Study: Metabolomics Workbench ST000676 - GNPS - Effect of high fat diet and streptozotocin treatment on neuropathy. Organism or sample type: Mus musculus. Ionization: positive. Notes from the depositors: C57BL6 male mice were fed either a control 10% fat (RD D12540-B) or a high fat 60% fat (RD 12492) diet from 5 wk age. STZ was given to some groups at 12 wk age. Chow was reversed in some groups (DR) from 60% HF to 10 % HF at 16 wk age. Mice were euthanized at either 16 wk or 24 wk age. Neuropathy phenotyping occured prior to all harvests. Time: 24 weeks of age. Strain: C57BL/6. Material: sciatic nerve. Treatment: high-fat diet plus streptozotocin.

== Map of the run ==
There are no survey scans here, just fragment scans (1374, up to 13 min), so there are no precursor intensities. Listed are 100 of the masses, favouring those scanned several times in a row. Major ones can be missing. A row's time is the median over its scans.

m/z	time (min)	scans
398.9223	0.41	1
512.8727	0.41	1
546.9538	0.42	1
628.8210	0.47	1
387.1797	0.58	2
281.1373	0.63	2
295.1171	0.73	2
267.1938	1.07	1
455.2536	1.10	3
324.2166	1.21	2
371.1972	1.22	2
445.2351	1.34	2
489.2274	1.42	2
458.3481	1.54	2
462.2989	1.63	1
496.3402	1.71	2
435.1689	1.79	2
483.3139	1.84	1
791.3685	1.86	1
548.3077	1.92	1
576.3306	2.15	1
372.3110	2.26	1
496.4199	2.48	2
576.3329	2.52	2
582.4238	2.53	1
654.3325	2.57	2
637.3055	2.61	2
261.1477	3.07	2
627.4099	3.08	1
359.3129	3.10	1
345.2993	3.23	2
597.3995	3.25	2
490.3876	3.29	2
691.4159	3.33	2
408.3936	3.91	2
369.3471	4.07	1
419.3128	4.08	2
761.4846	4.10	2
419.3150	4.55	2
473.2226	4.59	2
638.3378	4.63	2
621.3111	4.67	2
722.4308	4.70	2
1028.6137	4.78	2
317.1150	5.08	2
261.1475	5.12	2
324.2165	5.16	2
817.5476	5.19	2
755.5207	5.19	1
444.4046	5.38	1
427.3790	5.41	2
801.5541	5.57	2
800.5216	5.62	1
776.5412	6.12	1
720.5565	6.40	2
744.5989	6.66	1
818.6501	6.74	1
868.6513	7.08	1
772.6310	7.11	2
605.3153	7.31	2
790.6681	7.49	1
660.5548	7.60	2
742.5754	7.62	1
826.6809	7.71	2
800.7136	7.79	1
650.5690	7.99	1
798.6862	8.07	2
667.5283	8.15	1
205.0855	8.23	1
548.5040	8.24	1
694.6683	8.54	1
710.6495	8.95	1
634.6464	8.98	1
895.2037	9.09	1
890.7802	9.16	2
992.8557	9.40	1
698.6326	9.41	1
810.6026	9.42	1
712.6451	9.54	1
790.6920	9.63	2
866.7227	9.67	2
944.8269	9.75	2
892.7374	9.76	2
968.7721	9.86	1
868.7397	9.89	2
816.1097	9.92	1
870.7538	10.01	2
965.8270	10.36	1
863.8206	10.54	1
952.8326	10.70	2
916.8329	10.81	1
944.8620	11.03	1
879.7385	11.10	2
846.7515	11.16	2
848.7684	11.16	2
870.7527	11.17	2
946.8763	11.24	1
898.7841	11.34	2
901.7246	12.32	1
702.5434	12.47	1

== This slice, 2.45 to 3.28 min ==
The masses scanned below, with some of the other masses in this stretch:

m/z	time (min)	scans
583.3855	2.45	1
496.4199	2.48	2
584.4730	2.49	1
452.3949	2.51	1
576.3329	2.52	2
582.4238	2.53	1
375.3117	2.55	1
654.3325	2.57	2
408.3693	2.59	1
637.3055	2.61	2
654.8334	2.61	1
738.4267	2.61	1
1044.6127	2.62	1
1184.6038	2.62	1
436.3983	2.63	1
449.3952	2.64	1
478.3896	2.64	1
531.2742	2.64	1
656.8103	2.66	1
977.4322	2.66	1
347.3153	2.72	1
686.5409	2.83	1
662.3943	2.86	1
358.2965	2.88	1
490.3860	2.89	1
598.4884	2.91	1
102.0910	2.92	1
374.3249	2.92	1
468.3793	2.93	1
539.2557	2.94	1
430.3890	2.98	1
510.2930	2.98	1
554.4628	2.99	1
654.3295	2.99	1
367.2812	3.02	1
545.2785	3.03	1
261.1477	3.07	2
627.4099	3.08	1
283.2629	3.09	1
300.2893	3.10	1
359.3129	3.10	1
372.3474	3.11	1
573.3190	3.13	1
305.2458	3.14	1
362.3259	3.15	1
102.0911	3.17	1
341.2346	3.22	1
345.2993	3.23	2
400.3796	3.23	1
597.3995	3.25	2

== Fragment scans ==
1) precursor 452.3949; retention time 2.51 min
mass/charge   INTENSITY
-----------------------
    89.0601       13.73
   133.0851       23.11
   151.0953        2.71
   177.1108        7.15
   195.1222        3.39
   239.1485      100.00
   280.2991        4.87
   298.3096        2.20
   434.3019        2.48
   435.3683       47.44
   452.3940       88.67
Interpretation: Ion C24H54NO6+, likely [M+NH4]+ of C24H50O6; structure open.
Assigned peaks:
- 239.1485 C10H23O6+
- 435.3683 C24H51O6+ loss of NH3
- 452.3940 C24H54NO6+ precursor
Candidates for C24H50O6 [M+NH4]+, with the chance of each:
- CCCCCCCCCCCCCCOCCOCCOCCOCCOCCO (43%)
- CCCCCCCCCCCCC(C)OCCOCCOCCOCCOCCO (in silico) (5%)
- none of these (52%)

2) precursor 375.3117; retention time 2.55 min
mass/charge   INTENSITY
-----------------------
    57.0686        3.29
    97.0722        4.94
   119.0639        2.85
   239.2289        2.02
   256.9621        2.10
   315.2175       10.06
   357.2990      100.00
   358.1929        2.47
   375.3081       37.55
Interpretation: Neutral losses: H2O to 357.2990. Ranked ion formulas (unconfirmed): C21H43O5+ 0.76; C22H39N4O+ 0.24. If right, neutral C21H42O5, [M+H]+. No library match.

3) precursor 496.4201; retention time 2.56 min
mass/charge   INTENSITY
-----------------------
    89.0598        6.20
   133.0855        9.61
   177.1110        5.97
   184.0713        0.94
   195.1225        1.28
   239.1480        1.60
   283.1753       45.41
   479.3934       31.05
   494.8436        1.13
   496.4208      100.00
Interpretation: Ion C26H58NO7+, likely [M+NH4]+ of C26H54O7; structure open. Class: Organooxygen compounds.
Assigned peaks:
- 283.1753 C12H27O7+
- 479.3934 C26H55O7+ loss of NH3
- 496.4208 C26H58NO7+ precursor

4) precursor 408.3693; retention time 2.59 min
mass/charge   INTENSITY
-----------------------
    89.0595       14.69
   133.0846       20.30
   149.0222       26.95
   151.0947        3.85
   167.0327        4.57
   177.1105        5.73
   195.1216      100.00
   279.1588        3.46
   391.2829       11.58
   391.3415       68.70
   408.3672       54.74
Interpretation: Ion C22H50NO5+, likely [M+NH4]+ of C22H46O5; structure open.
Assigned peaks:
- 195.1216 C8H19O5+
- 391.3415 C22H47O5+ loss of NH3
- 408.3672 C22H50NO5+ precursor
Candidates for C22H46O5 [M+NH4]+, with the chance of each:
- 2-[2-[2-(2-tetradecoxyethoxy)ethoxy]ethoxy]ethanol, CCCCCCCCCCCCCCOCCOCCOCCOCCO (50%)
- none of these (50%)

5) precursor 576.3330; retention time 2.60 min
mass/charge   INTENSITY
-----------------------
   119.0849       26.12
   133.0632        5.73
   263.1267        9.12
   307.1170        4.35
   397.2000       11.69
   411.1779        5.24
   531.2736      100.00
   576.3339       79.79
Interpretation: Neutral losses: C2H7N to 531.2736. By mass alone: 119.0849 C9H11+. No confident formula. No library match.

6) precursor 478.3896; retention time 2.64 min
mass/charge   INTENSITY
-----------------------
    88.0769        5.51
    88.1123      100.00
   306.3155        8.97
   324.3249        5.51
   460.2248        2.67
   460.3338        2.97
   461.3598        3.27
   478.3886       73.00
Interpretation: Composition C29H52NO4+; not identified further.
Assigned peaks:
- 88.1123 C5H14N+
- 306.3155 C21H40N+ loss of C8H12O4
- 324.3249 C21H42NO+ loss of C8H10O3
- 478.3886 C29H52NO4+ precursor

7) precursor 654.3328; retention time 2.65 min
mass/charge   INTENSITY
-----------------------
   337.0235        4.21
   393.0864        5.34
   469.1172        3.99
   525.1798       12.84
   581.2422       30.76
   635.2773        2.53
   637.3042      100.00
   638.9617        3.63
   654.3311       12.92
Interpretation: [M+NH4]+ of C33H50O8P2; best candidate, uncertain: CC(C)(C)c1ccc(OP2(=O)OCC3(CO2)COP(=O)(Oc2ccc(C(C)(C)C)cc2C(C)(C)C)OC3)c(C(C)(C)C)c1.
Assigned peaks:
- 393.0864 C15H23O8P2+
- 525.1798 C25H35O8P2+ loss of C8H19N
- 581.2422 C29H43O8P2+ loss of C4H11N
- 637.3042 C33H51O8P2+ loss of NH3
- 654.3311 C33H54NO8P2+ precursor
Candidates for C33H50O8P2 [M+NH4]+, with the chance of each:
- CC(C)(C)c1ccc(OP2(=O)OCC3(CO2)COP(=O)(Oc2ccc(C(C)(C)C)cc2C(C)(C)C)OC3)c(C(C)(C)C)c1 (63%)
- none of these (37%)

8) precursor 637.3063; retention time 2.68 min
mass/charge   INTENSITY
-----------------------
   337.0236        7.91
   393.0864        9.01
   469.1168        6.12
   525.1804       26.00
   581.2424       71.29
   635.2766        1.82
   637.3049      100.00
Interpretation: Appears at about the same time as scan 7, and together they fit one molecule, C33H50O8P2, as [M+NH4]+ there and [M+H]+ here. The ion is then C33H51O8P2+.
Assigned peaks:
- 393.0864 C15H23O8P2+
- 469.1168 C21H27O8P2+ loss of C12H24
- 525.1804 C25H35O8P2+ loss of C8H16
- 581.2424 C29H43O8P2+ loss of C4H8
- 637.3049 C33H51O8P2+ precursor

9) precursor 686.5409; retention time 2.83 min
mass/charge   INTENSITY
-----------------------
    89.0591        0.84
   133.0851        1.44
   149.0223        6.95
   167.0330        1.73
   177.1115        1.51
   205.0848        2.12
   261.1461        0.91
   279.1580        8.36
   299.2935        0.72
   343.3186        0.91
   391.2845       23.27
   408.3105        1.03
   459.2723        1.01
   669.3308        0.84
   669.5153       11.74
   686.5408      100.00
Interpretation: Composition C35H76NO11+; not identified further. Class: Organooxygen compounds. A better scan would help confirm this.
Assigned peaks:
- 133.0851 C6H13O3+
- 149.0223 C8H5O3+
- 167.0330 C8H7O4+
- 177.1115 C8H17O4+
- 205.0848 C12H13O3+
- 279.1580 C16H23O4+
- 669.5153 C35H73O11+ loss of NH3
- 686.5408 C35H76NO11+ precursor

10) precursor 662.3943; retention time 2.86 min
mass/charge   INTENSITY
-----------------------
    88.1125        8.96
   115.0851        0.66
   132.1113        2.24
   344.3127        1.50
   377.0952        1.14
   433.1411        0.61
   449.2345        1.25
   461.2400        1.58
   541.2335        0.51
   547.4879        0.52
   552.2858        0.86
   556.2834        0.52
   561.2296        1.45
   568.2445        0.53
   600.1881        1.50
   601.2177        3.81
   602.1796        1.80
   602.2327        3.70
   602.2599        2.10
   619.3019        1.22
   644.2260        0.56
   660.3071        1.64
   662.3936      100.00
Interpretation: By mass alone: 115.0851 C5H11N2O+, 88.1125 C5H14N+. No confident formula. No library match.

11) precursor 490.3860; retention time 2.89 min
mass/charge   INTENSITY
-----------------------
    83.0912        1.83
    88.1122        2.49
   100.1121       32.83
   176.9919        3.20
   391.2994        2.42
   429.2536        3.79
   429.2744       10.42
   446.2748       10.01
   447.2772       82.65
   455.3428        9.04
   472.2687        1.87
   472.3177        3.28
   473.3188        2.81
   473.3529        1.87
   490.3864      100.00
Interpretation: Tentative composition C28H53NNaO4+. This ion alone may not settle the call.

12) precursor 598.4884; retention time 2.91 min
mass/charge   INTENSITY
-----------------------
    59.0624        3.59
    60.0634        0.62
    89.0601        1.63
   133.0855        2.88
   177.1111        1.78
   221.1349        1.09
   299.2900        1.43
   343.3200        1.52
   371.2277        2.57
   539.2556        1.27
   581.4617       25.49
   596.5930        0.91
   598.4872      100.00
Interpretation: Ion C31H68NO9+, likely [M+NH4]+ of C31H64O9; structure open.
Assigned peaks:
- 371.2277 C16H35O9+
- 581.4617 C31H65O9+ loss of NH3
- 598.4872 C31H68NO9+ precursor
Candidates for C31H64O9 [M+NH4]+, with the chance of each:
- CCCCCCCCCCCCCCCOCCOCCOCCOCCOCCOCCOCCOCCO (49%)
- CC(C)CCCC(C)CCCC(C)CCOCCOCCOCCOCCOCCOCCOCCOCCO (5%)
- none of these (46%)

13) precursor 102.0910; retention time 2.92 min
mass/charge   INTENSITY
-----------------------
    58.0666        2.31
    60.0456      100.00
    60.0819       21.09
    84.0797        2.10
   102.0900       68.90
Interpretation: Tentative composition C5H12NO+.

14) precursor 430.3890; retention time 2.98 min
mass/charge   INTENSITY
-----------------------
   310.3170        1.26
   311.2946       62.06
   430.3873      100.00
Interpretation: Composition C25H52NO4+; not identified further.
Assigned peaks:
- 311.2946 C20H39O2+ loss of C5H13NO2
- 430.3873 C25H52NO4+ precursor

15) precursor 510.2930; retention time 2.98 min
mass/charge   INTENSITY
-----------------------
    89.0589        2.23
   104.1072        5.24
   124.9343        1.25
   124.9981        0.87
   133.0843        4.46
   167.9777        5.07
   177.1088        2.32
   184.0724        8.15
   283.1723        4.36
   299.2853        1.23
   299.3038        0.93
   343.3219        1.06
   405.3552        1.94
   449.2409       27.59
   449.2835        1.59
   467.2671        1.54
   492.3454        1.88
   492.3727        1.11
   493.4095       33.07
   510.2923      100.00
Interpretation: By mass alone: 104.1072 C5H14NO+, 89.0589 C4H9O2+. Often a marker: 104.1072 (choline); isomers are possible. No confident formula. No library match.

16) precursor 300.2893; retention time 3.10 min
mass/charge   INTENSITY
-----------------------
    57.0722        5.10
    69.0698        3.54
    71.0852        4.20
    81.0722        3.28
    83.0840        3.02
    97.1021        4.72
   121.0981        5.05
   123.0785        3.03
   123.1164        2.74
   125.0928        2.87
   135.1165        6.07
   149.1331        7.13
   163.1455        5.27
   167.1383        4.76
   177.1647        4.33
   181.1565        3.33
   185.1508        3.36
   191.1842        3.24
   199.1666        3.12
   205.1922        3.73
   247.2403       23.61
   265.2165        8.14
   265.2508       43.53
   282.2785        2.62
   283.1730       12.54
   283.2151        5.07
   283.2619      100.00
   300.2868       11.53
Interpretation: Composition C18H38NO2+; not identified further.
Assigned peaks:
- 71.0852 C5H11+
- 135.1165 C10H15+
- 149.1331 C11H17+
- 247.2403 C18H31+ loss of 2 H2O + NH3
- 265.2508 C18H33O+ loss of H2O + NH3
- 283.2619 C18H35O2+ loss of NH3
- 300.2868 C18H38NO2+ precursor

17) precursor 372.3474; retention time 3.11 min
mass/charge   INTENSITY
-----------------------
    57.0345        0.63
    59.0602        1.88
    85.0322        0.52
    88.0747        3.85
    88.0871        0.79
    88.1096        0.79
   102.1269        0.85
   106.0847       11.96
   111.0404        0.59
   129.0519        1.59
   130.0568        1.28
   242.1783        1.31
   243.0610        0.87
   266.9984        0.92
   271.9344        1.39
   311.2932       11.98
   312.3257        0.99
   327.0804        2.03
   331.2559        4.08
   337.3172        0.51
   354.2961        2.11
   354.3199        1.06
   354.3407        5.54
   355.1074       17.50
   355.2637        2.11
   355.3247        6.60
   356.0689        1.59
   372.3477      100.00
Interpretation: By mass alone: 88.0747 C4H10NO+, 59.0602 C2H7N2+. No confident formula. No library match.

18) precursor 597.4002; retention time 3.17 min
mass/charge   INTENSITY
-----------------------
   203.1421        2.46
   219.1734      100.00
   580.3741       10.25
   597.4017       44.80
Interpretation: Neutral losses: NH3 to 580.3741. Ranked ion formulas (unconfirmed): C34H53N4O5+ 0.35. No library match.

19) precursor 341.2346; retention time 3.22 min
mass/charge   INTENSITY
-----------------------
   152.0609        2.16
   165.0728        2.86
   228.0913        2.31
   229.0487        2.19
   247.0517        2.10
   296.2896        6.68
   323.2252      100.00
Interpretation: Ranked ion formulas (unconfirmed): C17H33N4OS+ 0.15. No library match.

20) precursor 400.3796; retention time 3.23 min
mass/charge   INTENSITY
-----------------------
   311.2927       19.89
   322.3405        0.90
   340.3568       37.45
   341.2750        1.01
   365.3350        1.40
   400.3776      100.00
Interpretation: Composition C24H50NO3+; not identified further.
Assigned peaks:
- 311.2927 C20H39O2+ loss of C4H11NO
- 340.3568 C22H46NO+ loss of C2H4O2
- 400.3776 C24H50NO3+ precursor

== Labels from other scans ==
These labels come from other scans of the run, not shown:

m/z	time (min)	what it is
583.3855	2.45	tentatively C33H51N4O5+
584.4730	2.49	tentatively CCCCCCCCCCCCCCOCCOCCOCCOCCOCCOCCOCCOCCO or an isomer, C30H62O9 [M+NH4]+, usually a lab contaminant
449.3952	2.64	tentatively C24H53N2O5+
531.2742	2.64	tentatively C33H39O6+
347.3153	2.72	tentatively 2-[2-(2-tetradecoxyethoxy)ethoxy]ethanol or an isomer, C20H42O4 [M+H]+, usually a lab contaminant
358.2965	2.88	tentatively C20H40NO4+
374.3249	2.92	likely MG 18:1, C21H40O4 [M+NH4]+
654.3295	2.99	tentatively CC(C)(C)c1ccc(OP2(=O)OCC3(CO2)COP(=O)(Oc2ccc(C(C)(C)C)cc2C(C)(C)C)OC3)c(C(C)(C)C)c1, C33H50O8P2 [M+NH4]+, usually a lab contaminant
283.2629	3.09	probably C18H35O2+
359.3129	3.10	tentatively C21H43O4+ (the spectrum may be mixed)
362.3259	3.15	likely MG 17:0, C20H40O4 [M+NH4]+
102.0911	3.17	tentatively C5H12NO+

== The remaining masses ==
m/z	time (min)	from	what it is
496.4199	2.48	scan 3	probably C26H54O7 [M+NH4]+, in a PEG-type series, so probably a contaminant
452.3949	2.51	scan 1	probably C24H50O6 [M+NH4]+, in a PEG-type series, so probably a contaminant
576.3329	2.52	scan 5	unknown
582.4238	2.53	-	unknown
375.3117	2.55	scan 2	unknown
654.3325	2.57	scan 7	tentatively CC(C)(C)c1ccc(OP2(=O)OCC3(CO2)COP(=O)(Oc2ccc(C(C)(C)C)cc2C(C)(C)C)OC3)c(C(C)(C)C)c1, C33H50O8P2 [M+NH4]+, usually a lab contaminant
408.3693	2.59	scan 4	probably C22H46O5 [M+NH4]+, in a PEG-type series, so probably a contaminant
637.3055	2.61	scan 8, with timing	probably [M+H]+ of the molecule that gives 654.3325 (C33H50O8P2), usually a lab contaminant
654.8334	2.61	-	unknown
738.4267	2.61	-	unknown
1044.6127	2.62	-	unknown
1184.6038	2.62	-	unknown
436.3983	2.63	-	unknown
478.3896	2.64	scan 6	C29H52NO4+
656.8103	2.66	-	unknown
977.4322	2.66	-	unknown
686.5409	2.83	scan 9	probably C35H76NO11+
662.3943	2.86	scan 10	unknown
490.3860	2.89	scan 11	tentatively C28H53NNaO4+
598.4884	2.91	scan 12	probably C31H64O9 [M+NH4]+
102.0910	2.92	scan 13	tentatively C5H12NO+
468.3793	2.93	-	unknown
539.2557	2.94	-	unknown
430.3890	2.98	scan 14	C25H52NO4+
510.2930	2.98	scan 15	unknown
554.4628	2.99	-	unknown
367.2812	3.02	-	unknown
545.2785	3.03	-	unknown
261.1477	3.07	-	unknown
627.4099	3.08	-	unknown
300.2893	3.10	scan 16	C18H38NO2+
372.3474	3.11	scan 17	unknown
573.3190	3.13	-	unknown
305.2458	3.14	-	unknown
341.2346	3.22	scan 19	unknown
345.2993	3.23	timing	probably [M+H]+ of the molecule that gives 362.3259 (likely MG 17:0)
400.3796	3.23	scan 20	C24H50NO3+
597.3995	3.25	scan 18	unknown

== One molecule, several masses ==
- At 2.57 min, 2 masses probably come from one molecule, tentatively CC(C)(C)c1ccc(OP2(=O)OCC3(CO2)COP(=O)(Oc2ccc(C(C)(C)C)cc2C(C)(C)C)OC3)c(C(C)(C)C)c1 (C33H50O8P2), usually a lab contaminant: 654.3325 [M+NH4]+ and 637.3055 [M+H]+.
- At 3.15 min, 2 masses probably come from one molecule, likely MG 17:0 (C20H40O4): 362.3259 [M+NH4]+ and 345.2993 [M+H]+.